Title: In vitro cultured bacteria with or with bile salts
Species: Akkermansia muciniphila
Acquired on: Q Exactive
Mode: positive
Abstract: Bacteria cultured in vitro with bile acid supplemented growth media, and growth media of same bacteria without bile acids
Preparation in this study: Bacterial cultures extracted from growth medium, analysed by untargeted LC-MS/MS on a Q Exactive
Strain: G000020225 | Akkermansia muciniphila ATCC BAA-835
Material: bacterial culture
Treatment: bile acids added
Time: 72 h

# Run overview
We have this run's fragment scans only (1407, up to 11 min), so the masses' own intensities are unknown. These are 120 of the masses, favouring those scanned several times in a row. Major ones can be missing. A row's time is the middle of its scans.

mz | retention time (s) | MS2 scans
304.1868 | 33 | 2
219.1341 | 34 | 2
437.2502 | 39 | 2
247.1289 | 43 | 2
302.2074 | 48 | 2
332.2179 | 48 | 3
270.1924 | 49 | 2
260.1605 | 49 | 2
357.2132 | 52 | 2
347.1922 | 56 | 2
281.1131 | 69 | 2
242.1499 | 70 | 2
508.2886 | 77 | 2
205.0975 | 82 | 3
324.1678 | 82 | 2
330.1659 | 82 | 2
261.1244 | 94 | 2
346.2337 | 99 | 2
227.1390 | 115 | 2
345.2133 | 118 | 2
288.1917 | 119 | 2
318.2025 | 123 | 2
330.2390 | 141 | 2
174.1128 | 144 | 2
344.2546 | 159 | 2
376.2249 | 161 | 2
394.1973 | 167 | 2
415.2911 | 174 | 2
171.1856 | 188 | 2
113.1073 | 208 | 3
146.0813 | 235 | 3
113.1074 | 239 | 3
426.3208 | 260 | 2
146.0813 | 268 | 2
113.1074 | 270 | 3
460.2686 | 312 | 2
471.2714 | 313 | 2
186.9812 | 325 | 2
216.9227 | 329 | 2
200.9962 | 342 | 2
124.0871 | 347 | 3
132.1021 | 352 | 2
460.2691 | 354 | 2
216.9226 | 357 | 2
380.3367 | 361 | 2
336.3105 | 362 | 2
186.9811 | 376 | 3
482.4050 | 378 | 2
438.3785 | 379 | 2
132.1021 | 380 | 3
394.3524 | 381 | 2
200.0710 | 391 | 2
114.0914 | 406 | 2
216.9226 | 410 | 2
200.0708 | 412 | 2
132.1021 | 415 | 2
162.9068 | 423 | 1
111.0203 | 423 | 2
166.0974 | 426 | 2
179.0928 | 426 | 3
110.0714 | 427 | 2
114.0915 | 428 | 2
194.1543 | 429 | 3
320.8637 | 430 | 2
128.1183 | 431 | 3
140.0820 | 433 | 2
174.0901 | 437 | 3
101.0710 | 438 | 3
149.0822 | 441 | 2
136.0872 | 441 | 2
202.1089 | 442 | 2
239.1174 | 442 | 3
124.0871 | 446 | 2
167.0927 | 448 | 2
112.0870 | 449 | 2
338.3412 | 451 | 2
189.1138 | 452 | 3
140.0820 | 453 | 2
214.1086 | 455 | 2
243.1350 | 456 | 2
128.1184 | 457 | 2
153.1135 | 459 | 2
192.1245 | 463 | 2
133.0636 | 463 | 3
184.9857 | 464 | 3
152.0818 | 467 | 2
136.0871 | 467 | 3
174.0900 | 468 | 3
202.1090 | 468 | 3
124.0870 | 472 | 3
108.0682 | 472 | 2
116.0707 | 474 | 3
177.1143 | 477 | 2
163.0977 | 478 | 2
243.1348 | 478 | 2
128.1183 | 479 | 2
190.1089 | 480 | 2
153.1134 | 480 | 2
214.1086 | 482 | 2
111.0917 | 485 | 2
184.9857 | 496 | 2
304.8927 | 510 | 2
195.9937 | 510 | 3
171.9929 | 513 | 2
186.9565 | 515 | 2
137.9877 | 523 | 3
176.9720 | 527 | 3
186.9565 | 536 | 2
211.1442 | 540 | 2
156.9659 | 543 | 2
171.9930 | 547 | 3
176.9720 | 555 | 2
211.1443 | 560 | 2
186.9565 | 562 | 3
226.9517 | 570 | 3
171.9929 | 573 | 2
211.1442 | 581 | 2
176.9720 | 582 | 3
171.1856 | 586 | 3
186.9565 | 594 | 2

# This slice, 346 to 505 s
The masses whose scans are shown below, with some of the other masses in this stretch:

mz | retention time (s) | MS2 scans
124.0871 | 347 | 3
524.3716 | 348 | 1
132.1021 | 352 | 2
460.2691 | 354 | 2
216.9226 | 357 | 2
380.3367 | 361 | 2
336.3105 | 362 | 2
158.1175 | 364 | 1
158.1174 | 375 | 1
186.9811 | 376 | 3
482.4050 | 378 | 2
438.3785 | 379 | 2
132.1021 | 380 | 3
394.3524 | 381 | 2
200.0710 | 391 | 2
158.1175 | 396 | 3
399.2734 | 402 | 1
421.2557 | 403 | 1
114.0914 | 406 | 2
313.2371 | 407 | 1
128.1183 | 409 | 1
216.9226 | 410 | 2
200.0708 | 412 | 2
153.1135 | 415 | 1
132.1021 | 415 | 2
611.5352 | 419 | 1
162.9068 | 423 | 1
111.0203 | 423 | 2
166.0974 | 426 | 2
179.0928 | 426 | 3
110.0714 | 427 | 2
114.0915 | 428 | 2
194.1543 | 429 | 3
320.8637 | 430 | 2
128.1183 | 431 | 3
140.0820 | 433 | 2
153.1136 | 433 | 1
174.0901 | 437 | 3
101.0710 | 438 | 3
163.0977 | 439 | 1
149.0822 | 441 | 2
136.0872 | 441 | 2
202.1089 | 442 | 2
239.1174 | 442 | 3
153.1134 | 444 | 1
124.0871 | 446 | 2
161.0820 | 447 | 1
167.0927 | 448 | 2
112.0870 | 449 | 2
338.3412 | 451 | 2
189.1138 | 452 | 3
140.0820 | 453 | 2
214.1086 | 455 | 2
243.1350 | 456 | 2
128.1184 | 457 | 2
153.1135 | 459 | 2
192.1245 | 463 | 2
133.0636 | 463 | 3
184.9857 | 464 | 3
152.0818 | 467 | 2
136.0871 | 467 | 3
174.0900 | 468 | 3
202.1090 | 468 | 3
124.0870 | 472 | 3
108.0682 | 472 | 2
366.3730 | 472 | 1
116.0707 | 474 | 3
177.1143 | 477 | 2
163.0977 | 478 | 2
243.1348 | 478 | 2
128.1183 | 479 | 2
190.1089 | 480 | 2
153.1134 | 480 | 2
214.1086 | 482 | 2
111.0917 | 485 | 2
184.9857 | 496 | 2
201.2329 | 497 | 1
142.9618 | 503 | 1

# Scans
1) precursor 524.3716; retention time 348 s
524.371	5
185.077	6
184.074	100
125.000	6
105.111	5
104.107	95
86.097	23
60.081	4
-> Fragments are those of a lysophosphatidylcholine. Mass fits LPC 18:0, C26H54NO7P, as [M+H]+.
Peak formulas, by exact mass: 524.371 precursor | 184.074 C5H15NO4P+ | 125.000 C2H6O4P+ | 104.107 C5H14NO+ | 86.097 C5H12N+ | 60.081 C3H10N+

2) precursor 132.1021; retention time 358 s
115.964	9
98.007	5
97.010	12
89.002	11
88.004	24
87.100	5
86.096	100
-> Likely formula C6H13NO2 ([M+H]+, ion C6H14NO2+). Estimated probability 1.00. Likely class: Carboxylic acids and derivatives.
Ranked candidates for C6H13NO2 [M+H]+: Leucine, CC(C)CC(N)C(=O)O: 0.13 | Isoleucine, CCC(C)C(N)C(=O)O: 0.06 | Norleucine, CCCCC(N)C(=O)O: 0.04 | other: 0.77
Peak formulas, by exact mass: 86.096 C5H12N+ (CH2O2 lost)

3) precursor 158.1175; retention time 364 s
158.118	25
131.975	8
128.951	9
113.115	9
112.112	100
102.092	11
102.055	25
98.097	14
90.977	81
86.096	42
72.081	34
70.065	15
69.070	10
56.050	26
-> Likely formula C8H15NO2 ([M+H]+, ion C8H16NO2+). Estimated probability 0.90.
Ranked candidates for C8H15NO2 [M+H]+: 2-(ethenylamino)-4-methylpentanoic acid, C=CNC(CC(C)C)C(=O)O: 0.11 | 2-methyl-4-(2-methylpropyl)-1,3-oxazolidin-5-one, CC(C)CC1NC(C)OC1=O: 0.11 | other: 0.78
Peak formulas, by exact mass: 158.118 precursor | 112.112 C7H14N+ (CH2O2 lost) | 102.092 C5H12NO+ (C3H4O lost) | 102.055 C4H8NO2+ (C4H8 lost) | 98.097 C6H12N+ (C2H4O2 lost) | 86.096 C5H12N+ (C3H4O2 lost) | 72.081 C4H10N+ (C4H6O2 lost) | 70.065 C4H8N+ (C4H8O2 lost) | 69.070 C5H9+ (C3H7NO2 lost) | 56.050 C3H6N+ (C5H10O2 lost)

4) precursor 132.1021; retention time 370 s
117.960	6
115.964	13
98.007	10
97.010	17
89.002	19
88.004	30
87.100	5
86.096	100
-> Likely formula C6H13NO2 ([M+H]+, ion C6H14NO2+). Estimated probability 1.00.
Ranked candidates for C6H13NO2 [M+H]+: Leucine, CC(C)CC(N)C(=O)O: 0.13 | Isoleucine, CCC(C)C(N)C(=O)O: 0.06 | Norleucine, CCCCC(N)C(=O)O: 0.04 | other: 0.77
Peak formulas, by exact mass: 86.096 C5H12N+ (CH2O2 lost)

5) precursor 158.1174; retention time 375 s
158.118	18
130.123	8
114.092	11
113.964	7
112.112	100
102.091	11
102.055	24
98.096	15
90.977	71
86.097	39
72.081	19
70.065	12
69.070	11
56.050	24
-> Likely formula C8H15NO2 ([M+H]+, ion C8H16NO2+). Estimated probability 0.90.
Ranked candidates for C8H15NO2 [M+H]+: 2-(ethenylamino)-4-methylpentanoic acid, C=CNC(CC(C)C)C(=O)O: 0.11 | 2-methyl-4-(2-methylpropyl)-1,3-oxazolidin-5-one, CC(C)CC1NC(C)OC1=O: 0.11 | other: 0.78
Peak formulas, by exact mass: 158.118 precursor | 130.123 C7H16NO+ (CO lost) | 114.092 C6H12NO+ (C2H4O lost) | 112.112 C7H14N+ (CH2O2 lost) | 102.091 C5H12NO+ (C3H4O lost) | 102.055 C4H8NO2+ (C4H8 lost) | 98.096 C6H12N+ (C2H4O2 lost) | 86.097 C5H12N+ (C3H4O2 lost) | 72.081 C4H10N+ (C4H6O2 lost) | 70.065 C4H8N+ (C4H8O2 lost) | 69.070 C5H9+ (C3H7NO2 lost) | 56.050 C3H6N+ (C5H10O2 lost)

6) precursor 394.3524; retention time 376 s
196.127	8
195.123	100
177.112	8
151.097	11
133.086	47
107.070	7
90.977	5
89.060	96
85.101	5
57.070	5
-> Likely formula C21H44O5 ([M+NH4]+, ion C21H48NO5+). Estimated probability 0.98.
Ranked candidates for C21H44O5 [M+NH4]+: 2-[2-[2-(2-tridecoxyethoxy)ethoxy]ethoxy]ethanol, CCCCCCCCCCCCCOCCOCCOCCOCCO: 0.13 | 2-[2-[2-(2-tridecan-7-yloxyethoxy)ethoxy]ethoxy]ethanol, CCCCCCC(CCCCCC)OCCOCCOCCOCCO: 0.06 | CCCCCCCCCCCC(C)OCCOCCOCCOCCO (in silico): 0.04 | other: 0.77
Peak formulas, by exact mass: 195.123 C8H19O5+ (C13H29N lost) | 151.097 C6H15O4+ | 107.070 C4H11O3+ | 85.101 C6H13+ | 57.070 C4H9+

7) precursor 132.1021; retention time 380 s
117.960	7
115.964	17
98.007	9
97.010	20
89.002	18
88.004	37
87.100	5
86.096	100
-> Likely formula C6H13NO2 ([M+H]+, ion C6H14NO2+). Estimated probability 0.99.
Ranked candidates for C6H13NO2 [M+H]+: Leucine, CC(C)CC(N)C(=O)O: 0.13 | Isoleucine, CCC(C)C(N)C(=O)O: 0.06 | Norleucine, CCCCC(N)C(=O)O: 0.04 | other: 0.77
Peak formulas, by exact mass: 86.096 C5H12N+ (CH2O2 lost)

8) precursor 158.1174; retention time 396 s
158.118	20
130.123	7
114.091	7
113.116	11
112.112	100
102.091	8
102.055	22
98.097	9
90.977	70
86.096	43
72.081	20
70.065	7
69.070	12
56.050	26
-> Likely formula C8H15NO2 ([M+H]+, ion C8H16NO2+). Estimated probability 0.90. Likely class: Carboxylic acids and derivatives.
Ranked candidates for C8H15NO2 [M+H]+: 2-(ethenylamino)-4-methylpentanoic acid, C=CNC(CC(C)C)C(=O)O: 0.11 | 2-methyl-4-(2-methylpropyl)-1,3-oxazolidin-5-one, CC(C)CC1NC(C)OC1=O: 0.11 | other: 0.78
Peak formulas, by exact mass: 158.118 precursor | 130.123 C7H16NO+ (CO lost) | 114.091 C6H12NO+ (C2H4O lost) | 112.112 C7H14N+ (CH2O2 lost) | 102.091 C5H12NO+ (C3H4O lost) | 102.055 C4H8NO2+ (C4H8 lost) | 98.097 C6H12N+ (C2H4O2 lost) | 86.096 C5H12N+ (C3H4O2 lost) | 72.081 C4H10N+ (C4H6O2 lost) | 70.065 C4H8N+ (C4H8O2 lost) | 69.070 C5H9+ (C3H7NO2 lost) | 56.050 C3H6N+ (C5H10O2 lost)

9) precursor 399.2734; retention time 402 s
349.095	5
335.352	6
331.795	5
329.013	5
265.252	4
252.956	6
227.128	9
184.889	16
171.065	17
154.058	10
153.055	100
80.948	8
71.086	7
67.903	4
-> Tentative composition C22H39O6+. Another ion of the same compound would help confirm this. Estimated probability 0.89.
Peak formulas, by exact mass: 265.252 C18H33O+ (C4H6O5 lost) | 227.128 C12H19O4+ (C10H20O2 lost) | 171.065 C8H11O4+ | 153.055 C8H9O3+ | 71.086 C5H11+

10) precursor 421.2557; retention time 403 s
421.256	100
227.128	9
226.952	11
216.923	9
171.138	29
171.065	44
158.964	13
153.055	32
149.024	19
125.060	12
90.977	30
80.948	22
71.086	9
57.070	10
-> The ion is C22H38NaO6+. Estimated probability 0.91. Likely class: Carboxylic acids and derivatives. Another ion of the same compound would help confirm this.
Peak formulas, by exact mass: 421.256 precursor | 227.128 C12H19O4+ (C10H19NaO2 lost) | 171.138 C10H19O2+ | 171.065 C8H11O4+ | 153.055 C8H9O3+ | 149.024 C8H5O3+ | 125.060 C7H9O2+ | 71.086 C5H11+ | 57.070 C4H9+

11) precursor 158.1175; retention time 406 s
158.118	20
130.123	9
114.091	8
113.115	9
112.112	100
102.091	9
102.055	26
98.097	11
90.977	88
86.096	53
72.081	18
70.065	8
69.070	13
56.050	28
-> Likely formula C8H15NO2 ([M+H]+, ion C8H16NO2+). Estimated probability 0.90.
Ranked candidates for C8H15NO2 [M+H]+: 2-(ethenylamino)-4-methylpentanoic acid, C=CNC(CC(C)C)C(=O)O: 0.11 | 2-methyl-4-(2-methylpropyl)-1,3-oxazolidin-5-one, CC(C)CC1NC(C)OC1=O: 0.11 | other: 0.78
Peak formulas, by exact mass: 158.118 precursor | 130.123 C7H16NO+ (CO lost) | 114.091 C6H12NO+ (C2H4O lost) | 112.112 C7H14N+ (CH2O2 lost) | 102.091 C5H12NO+ (C3H4O lost) | 102.055 C4H8NO2+ (C4H8 lost) | 98.097 C6H12N+ (C2H4O2 lost) | 86.096 C5H12N+ (C3H4O2 lost) | 72.081 C4H10N+ (C4H6O2 lost) | 70.065 C4H8N+ (C4H8O2 lost) | 69.070 C5H9+ (C3H7NO2 lost) | 56.050 C3H6N+ (C5H10O2 lost)

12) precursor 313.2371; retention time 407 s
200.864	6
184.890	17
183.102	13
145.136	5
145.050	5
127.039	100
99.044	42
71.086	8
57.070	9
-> Likely formula C18H32O4 ([M+H]+, ion C18H33O4+). Estimated probability 0.91. Likely class: Fatty Acyls.
Peak formulas, by exact mass: 183.102 C10H15O3+ (C8H18O lost) | 145.050 C6H9O4+ (C12H24 lost) | 127.039 C6H7O3+ (C12H26O lost) | 99.044 C5H7O2+ | 71.086 C5H11+ | 57.070 C4H9+

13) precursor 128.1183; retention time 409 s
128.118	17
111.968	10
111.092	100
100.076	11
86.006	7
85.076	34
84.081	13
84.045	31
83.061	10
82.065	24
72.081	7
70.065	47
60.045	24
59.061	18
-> Likely formula C6H13N3 ([M+H]+, ion C6H14N3+). Estimated probability 0.78.
Peak formulas, by exact mass: 128.118 precursor | 111.092 C6H11N2+ (NH3 lost) | 85.076 C4H9N2+ (C2H5N lost) | 84.081 C5H10N+ (CH4N2 lost) | 83.061 C4H7N2+ (C2H7N lost) | 82.065 C5H8N+ (CH6N2 lost) | 72.081 C4H10N+ (C2H4N2 lost) | 70.065 C4H8N+ (C2H6N2 lost) | 59.061 C2H7N2+ (C4H7N lost)

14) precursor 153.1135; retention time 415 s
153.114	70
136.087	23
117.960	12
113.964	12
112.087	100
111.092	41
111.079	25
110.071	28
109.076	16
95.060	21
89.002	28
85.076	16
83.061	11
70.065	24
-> The ion is C7H13N4+. Estimated probability 1.00.
Peak formulas, by exact mass: 153.114 precursor | 136.087 C7H10N3+ (NH3 lost) | 112.087 C5H10N3+ (C2H3N lost) | 111.092 C6H11N2+ (CH2N2 lost) | 110.071 C5H8N3+ (C2H5N lost) | 109.076 C6H9N2+ (CH4N2 lost) | 95.060 C5H7N2+ (C2H6N2 lost) | 85.076 C4H9N2+ (C3H4N2 lost) | 83.061 C4H7N2+ (C3H6N2 lost) | 70.065 C4H8N+ (C3H5N3 lost)

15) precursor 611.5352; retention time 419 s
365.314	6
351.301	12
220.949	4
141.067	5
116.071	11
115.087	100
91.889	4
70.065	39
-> [M+H]+ of C36H70N2O5; a weak lead is NAOrn 15:0/16:0, CCCCCCCCCCCCCCC(=O)OC(CCCCCCCC)CCCCCCC(=O)NC(CCCN)C(=O)O or something close to it. Estimated probability 0.69.
Peak formulas, by exact mass: 351.301 C21H39N2O2+ | 141.067 C6H9N2O2+ | 116.071 C5H10NO2+ | 115.087 C5H11N2O+ | 70.065 C4H8N+

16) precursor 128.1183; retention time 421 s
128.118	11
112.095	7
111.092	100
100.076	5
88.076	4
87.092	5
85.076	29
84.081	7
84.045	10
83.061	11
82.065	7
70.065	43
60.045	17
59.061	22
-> The ion is C6H14N3+. Estimated probability 1.00.
Ranked candidates for C6H13N3 [M+H]+: 2-(2-methyl-4,5-dihydroimidazol-1-yl)ethanamine, CC1=NCCN1CCN: 0.10 | other: 0.90
Peak formulas, by exact mass: 128.118 precursor | 111.092 C6H11N2+ (NH3 lost) | 87.092 C4H11N2+ (C2H3N lost) | 85.076 C4H9N2+ (C2H5N lost) | 84.081 C5H10N+ (CH4N2 lost) | 83.061 C4H7N2+ (C2H7N lost) | 82.065 C5H8N+ (CH6N2 lost) | 70.065 C4H8N+ (C2H6N2 lost) | 59.061 C2H7N2+ (C4H7N lost)

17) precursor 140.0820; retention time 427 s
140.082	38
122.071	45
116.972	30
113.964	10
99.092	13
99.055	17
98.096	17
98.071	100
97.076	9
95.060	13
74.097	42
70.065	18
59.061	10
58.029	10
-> Likely formula C6H9N3O ([M+H]+, ion C6H10N3O+). Estimated probability 0.91.
Peak formulas, by exact mass: 140.082 precursor | 122.071 C6H8N3+ (H2O lost) | 99.055 C4H7N2O+ (C2H3N lost) | 98.071 C4H8N3+ (C2H2O lost) | 97.076 C5H9N2+ (HNCO lost) | 95.060 C5H7N2+ (CH3NO lost) | 70.065 C4H8N+ (C2H2N2O lost) | 59.061 C2H7N2+ (C4H3NO lost) | 58.029 C2H4NO+ (C4H6N2 lost)

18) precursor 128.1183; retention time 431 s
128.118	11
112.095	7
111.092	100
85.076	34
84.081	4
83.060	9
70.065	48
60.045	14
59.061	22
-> The ion is C6H14N3+. Estimated probability 1.00.
Ranked candidates for C6H13N3 [M+H]+: 2-(2-methyl-4,5-dihydroimidazol-1-yl)ethanamine, CC1=NCCN1CCN: 0.10 | other: 0.90
Peak formulas, by exact mass: 128.118 precursor | 111.092 C6H11N2+ (NH3 lost) | 85.076 C4H9N2+ (C2H5N lost) | 84.081 C5H10N+ (CH4N2 lost) | 83.060 C4H7N2+ (C2H7N lost) | 70.065 C4H8N+ (C2H6N2 lost) | 59.061 C2H7N2+ (C4H7N lost)

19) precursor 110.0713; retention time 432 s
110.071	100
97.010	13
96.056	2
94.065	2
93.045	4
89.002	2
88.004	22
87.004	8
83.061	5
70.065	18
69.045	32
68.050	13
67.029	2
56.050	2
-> The ion is C5H8N3+. Estimated probability 1.00.
Peak formulas, by exact mass: 110.071 precursor | 96.056 C4H6N3+ (CH2 lost) | 93.045 C5H5N2+ (NH3 lost) | 83.061 C4H7N2+ (HCN lost) | 70.065 C4H8N+ (CN2 lost) | 69.045 C3H5N2+ (C2H3N lost) | 68.050 C4H6N+ (CH2N2 lost) | 67.029 C3H3N2+ (C2H5N lost) | 56.050 C3H6N+ (C2H2N2 lost)

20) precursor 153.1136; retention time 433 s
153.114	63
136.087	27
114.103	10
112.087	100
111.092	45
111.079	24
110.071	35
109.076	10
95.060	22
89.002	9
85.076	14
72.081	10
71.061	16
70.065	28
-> The ion is C7H13N4+. Estimated probability 1.00.
Peak formulas, by exact mass: 153.114 precursor | 136.087 C7H10N3+ (NH3 lost) | 114.103 C5H12N3+ (C2HN lost) | 112.087 C5H10N3+ (C2H3N lost) | 111.092 C6H11N2+ (CH2N2 lost) | 110.071 C5H8N3+ (C2H5N lost) | 109.076 C6H9N2+ (CH4N2 lost) | 95.060 C5H7N2+ (C2H6N2 lost) | 85.076 C4H9N2+ (C3H4N2 lost) | 72.081 C4H10N+ (C3H3N3 lost) | 71.061 C3H7N2+ (C4H6N2 lost) | 70.065 C4H8N+ (C3H5N3 lost)

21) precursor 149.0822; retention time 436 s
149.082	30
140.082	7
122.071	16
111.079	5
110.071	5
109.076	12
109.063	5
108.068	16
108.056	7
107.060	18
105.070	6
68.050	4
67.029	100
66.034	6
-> The ion is C7H9N4+. Estimated probability 1.00.
Peak formulas, by exact mass: 149.082 precursor | 122.071 C6H8N3+ (HCN lost) | 110.071 C5H8N3+ (C2HN lost) | 109.076 C6H9N2+ (CN2 lost) | 108.068 C6H8N2+• | 108.056 C5H6N3+ (C2H3N lost) | 107.060 C6H7N2+ (CH2N2 lost) | 68.050 C4H6N+ (C3H3N3 lost) | 67.029 C3H3N2+ (C4H6N2 lost) | 66.034 C4H4N+ (C3H5N3 lost)

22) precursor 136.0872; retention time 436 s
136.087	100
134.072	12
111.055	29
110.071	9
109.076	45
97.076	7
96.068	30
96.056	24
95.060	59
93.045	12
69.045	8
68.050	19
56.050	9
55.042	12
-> The ion is C7H10N3+. Estimated probability 0.94.
Peak formulas, by exact mass: 136.087 precursor | 110.071 C5H8N3+ (C2H2 lost) | 109.076 C6H9N2+ (HCN lost) | 97.076 C5H9N2+ (C2HN lost) | 96.056 C4H6N3+ (C3H4 lost) | 95.060 C5H7N2+ (C2H3N lost) | 93.045 C5H5N2+ (C2H5N lost) | 69.045 C3H5N2+ (C4H5N lost) | 68.050 C4H6N+ (C3H4N2 lost) | 56.050 C3H6N+ (C4H4N2 lost)

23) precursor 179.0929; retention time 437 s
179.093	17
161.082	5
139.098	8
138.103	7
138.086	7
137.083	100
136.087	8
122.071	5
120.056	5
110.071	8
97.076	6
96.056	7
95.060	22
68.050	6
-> The ion is C8H11N4O+. Estimated probability 0.96.
Peak formulas, by exact mass: 179.093 precursor | 161.082 C8H9N4+ (H2O lost) | 137.083 C6H9N4+ (C2H2O lost) | 136.087 C7H10N3+ (HNCO lost) | 122.071 C6H8N3+ (C2H3NO lost) | 120.056 C6H6N3+ (C2H5NO lost) | 110.071 C5H8N3+ (C3H3NO lost) | 97.076 C5H9N2+ (C3H2N2O lost) | 96.056 C4H6N3+ (C4H5NO lost) | 95.060 C5H7N2+ (C3H4N2O lost) | 68.050 C4H6N+ (C4H5N3O lost)

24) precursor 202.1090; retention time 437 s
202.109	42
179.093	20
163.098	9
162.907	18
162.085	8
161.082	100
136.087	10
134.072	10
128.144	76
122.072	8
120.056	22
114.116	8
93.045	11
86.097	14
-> The ion is C10H12N5+. Estimated probability 0.98.
Peak formulas, by exact mass: 202.109 precursor | 163.098 C8H11N4+ (C2HN lost) | 161.082 C8H9N4+ (C2H3N lost) | 136.087 C7H10N3+ (C3H2N2 lost) | 134.072 C7H8N3+ (C3H4N2 lost) | 122.072 C6H8N3+ (C4H4N2 lost) | 120.056 C6H6N3+ (C4H6N2 lost) | 93.045 C5H5N2+ (C5H7N3 lost)

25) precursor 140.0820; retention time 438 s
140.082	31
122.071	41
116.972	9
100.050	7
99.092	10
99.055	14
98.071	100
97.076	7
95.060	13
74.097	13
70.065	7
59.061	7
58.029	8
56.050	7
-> Likely formula C6H9N3O ([M+H]+, ion C6H10N3O+). Estimated probability 0.95.
Peak formulas, by exact mass: 140.082 precursor | 122.071 C6H8N3+ (H2O lost) | 100.050 C3H6N3O+ (C3H4 lost) | 99.055 C4H7N2O+ (C2H3N lost) | 98.071 C4H8N3+ (C2H2O lost) | 97.076 C5H9N2+ (HNCO lost) | 95.060 C5H7N2+ (CH3NO lost) | 70.065 C4H8N+ (C2H2N2O lost) | 59.061 C2H7N2+ (C4H3NO lost) | 58.029 C2H4NO+ (C4H6N2 lost) | 56.050 C3H6N+ (C3H4N2O lost)

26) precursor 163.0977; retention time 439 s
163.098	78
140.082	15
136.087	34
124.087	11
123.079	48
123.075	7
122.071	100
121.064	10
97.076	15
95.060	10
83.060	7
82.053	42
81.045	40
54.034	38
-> The ion is C8H11N4+. Estimated probability 1.00.
Peak formulas, by exact mass: 163.098 precursor | 136.087 C7H10N3+ (HCN lost) | 124.087 C6H10N3+ (C2HN lost) | 123.079 C6H9N3+• | 122.071 C6H8N3+ (C2H3N lost) | 97.076 C5H9N2+ (C3H2N2 lost) | 95.060 C5H7N2+ (C3H4N2 lost) | 83.060 C4H7N2+ (C4H4N2 lost) | 81.045 C4H5N2+ (C4H6N2 lost) | 54.034 C3H4N+ (C5H7N3 lost)

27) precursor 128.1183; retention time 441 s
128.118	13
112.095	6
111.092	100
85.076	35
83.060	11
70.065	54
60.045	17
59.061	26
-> The ion is C6H14N3+. Estimated probability 1.00.
Ranked candidates for C6H13N3 [M+H]+: 2-(2-methyl-4,5-dihydroimidazol-1-yl)ethanamine, CC1=NCCN1CCN: 0.10 | other: 0.90
Peak formulas, by exact mass: 128.118 precursor | 111.092 C6H11N2+ (NH3 lost) | 85.076 C4H9N2+ (C2H5N lost) | 83.060 C4H7N2+ (C2H7N lost) | 70.065 C4H8N+ (C2H6N2 lost) | 59.061 C2H7N2+ (C4H7N lost)

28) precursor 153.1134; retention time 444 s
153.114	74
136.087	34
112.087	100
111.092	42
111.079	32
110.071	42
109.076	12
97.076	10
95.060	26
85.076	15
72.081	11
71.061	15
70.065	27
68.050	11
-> The ion is C7H13N4+. Estimated probability 1.00.
Peak formulas, by exact mass: 153.114 precursor | 136.087 C7H10N3+ (NH3 lost) | 112.087 C5H10N3+ (C2H3N lost) | 111.092 C6H11N2+ (CH2N2 lost) | 110.071 C5H8N3+ (C2H5N lost) | 109.076 C6H9N2+ (CH4N2 lost) | 97.076 C5H9N2+ (C2H4N2 lost) | 95.060 C5H7N2+ (C2H6N2 lost) | 85.076 C4H9N2+ (C3H4N2 lost) | 72.081 C4H10N+ (C3H3N3 lost) | 71.061 C3H7N2+ (C4H6N2 lost) | 70.065 C4H8N+ (C3H5N3 lost) | 68.050 C4H6N+ (C3H7N3 lost)

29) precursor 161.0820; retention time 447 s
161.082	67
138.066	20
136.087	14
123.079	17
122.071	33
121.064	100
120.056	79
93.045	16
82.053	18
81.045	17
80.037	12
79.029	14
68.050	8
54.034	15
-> The ion is C8H9N4+. Estimated probability 1.00.
Peak formulas, by exact mass: 161.082 precursor | 122.071 C6H8N3+ (C2HN lost) | 121.064 C6H7N3+• | 120.056 C6H6N3+ (C2H3N lost) | 93.045 C5H5N2+ (C3H4N2 lost) | 81.045 C4H5N2+ (C4H4N2 lost) | 80.037 C4H4N2+• | 79.029 C4H3N2+ (C4H6N2 lost) | 68.050 C4H6N+ (C4H3N3 lost) | 54.034 C3H4N+ (C5H5N3 lost)

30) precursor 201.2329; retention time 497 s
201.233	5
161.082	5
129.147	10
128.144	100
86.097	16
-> Likely formula C12H28N2 ([M+H]+, ion C12H29N2+). Estimated probability 0.91.
Ranked candidates for C12H28N2 [M+H]+: N,N,N',N'-tetraethylbutane-1,4-diamine, CCN(CC)CCCCN(CC)CC: 0.41 | other: 0.59
Peak formulas, by exact mass: 201.233 precursor | 128.144 C8H18N+ (C4H11N lost) | 86.097 C5H12N+ (C7H17N lost)

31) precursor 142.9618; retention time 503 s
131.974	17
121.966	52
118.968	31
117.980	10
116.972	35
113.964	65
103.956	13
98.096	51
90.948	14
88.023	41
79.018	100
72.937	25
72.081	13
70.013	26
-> Likely inorganic or metal-containing ion. Estimated probability 0.65.

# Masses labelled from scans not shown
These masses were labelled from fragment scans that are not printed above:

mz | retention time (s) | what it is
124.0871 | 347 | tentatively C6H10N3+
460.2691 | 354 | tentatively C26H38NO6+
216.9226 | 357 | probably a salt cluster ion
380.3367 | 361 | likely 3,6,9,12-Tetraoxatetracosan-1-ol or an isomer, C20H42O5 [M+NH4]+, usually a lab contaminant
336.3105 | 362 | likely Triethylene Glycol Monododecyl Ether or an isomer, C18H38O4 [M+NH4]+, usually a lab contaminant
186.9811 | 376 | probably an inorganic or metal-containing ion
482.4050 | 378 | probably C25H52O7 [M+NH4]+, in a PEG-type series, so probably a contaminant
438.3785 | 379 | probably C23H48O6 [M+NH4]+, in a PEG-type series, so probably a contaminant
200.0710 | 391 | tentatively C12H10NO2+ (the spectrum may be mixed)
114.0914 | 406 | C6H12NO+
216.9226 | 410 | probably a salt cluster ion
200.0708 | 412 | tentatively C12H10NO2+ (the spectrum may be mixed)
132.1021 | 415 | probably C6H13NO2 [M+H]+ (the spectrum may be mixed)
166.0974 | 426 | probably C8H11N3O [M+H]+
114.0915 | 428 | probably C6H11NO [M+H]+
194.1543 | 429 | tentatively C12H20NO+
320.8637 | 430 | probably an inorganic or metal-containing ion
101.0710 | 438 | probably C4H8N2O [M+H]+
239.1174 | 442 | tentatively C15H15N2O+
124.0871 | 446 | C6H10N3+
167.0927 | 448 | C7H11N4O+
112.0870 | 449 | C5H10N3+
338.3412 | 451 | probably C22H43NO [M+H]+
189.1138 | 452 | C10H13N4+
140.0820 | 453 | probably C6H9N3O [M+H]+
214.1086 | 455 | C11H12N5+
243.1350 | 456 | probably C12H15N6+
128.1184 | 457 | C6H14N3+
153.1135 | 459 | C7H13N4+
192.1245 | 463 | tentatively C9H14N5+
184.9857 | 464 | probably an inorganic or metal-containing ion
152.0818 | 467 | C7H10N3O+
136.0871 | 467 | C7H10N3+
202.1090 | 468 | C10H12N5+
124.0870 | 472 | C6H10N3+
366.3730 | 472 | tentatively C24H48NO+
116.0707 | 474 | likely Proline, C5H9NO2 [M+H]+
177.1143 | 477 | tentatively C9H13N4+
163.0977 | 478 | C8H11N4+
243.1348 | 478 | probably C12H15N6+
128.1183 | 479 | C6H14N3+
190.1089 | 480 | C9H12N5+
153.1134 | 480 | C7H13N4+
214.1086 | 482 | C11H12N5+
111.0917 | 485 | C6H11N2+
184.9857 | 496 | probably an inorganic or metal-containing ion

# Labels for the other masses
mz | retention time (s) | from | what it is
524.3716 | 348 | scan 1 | LPC 18:0, C26H54NO7P [M+H]+
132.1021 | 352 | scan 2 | probably C6H13NO2 [M+H]+
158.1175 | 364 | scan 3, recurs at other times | probably C8H15NO2 [M+H]+ (perhaps background, or a peak's tail)
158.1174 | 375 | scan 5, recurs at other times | probably C8H15NO2 [M+H]+ (perhaps background, or a peak's tail)
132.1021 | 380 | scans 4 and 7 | probably C6H13NO2 [M+H]+
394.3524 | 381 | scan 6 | probably C21H44O5 [M+NH4]+, in a PEG-type series, so probably a contaminant
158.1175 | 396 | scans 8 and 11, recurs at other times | probably C8H15NO2 [M+H]+ (perhaps background, or a peak's tail)
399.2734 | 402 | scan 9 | tentatively C22H39O6+
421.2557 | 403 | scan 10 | probably C22H38NaO6+
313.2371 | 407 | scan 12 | probably C18H32O4 [M+H]+
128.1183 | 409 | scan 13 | probably C6H13N3 [M+H]+
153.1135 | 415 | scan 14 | C7H13N4+
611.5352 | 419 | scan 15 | tentatively NAOrn 15:0/16:0 or an isomer, C36H70N2O5 [M+H]+
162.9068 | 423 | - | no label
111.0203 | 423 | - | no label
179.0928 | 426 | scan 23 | C8H11N4O+
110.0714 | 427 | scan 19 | C5H8N3+
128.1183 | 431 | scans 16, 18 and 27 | C6H14N3+
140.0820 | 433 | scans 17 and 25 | probably C6H9N3O [M+H]+
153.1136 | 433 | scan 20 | C7H13N4+
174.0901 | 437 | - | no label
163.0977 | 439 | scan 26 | C8H11N4+
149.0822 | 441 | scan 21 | C7H9N4+
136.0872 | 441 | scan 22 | C7H10N3+
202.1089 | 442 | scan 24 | C10H12N5+
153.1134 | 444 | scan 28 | C7H13N4+
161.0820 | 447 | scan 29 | C8H9N4+
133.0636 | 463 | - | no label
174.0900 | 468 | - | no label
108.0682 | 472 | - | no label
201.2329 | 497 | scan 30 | probably C12H28N2 [M+H]+
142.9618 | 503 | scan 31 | probably an inorganic or metal-containing ion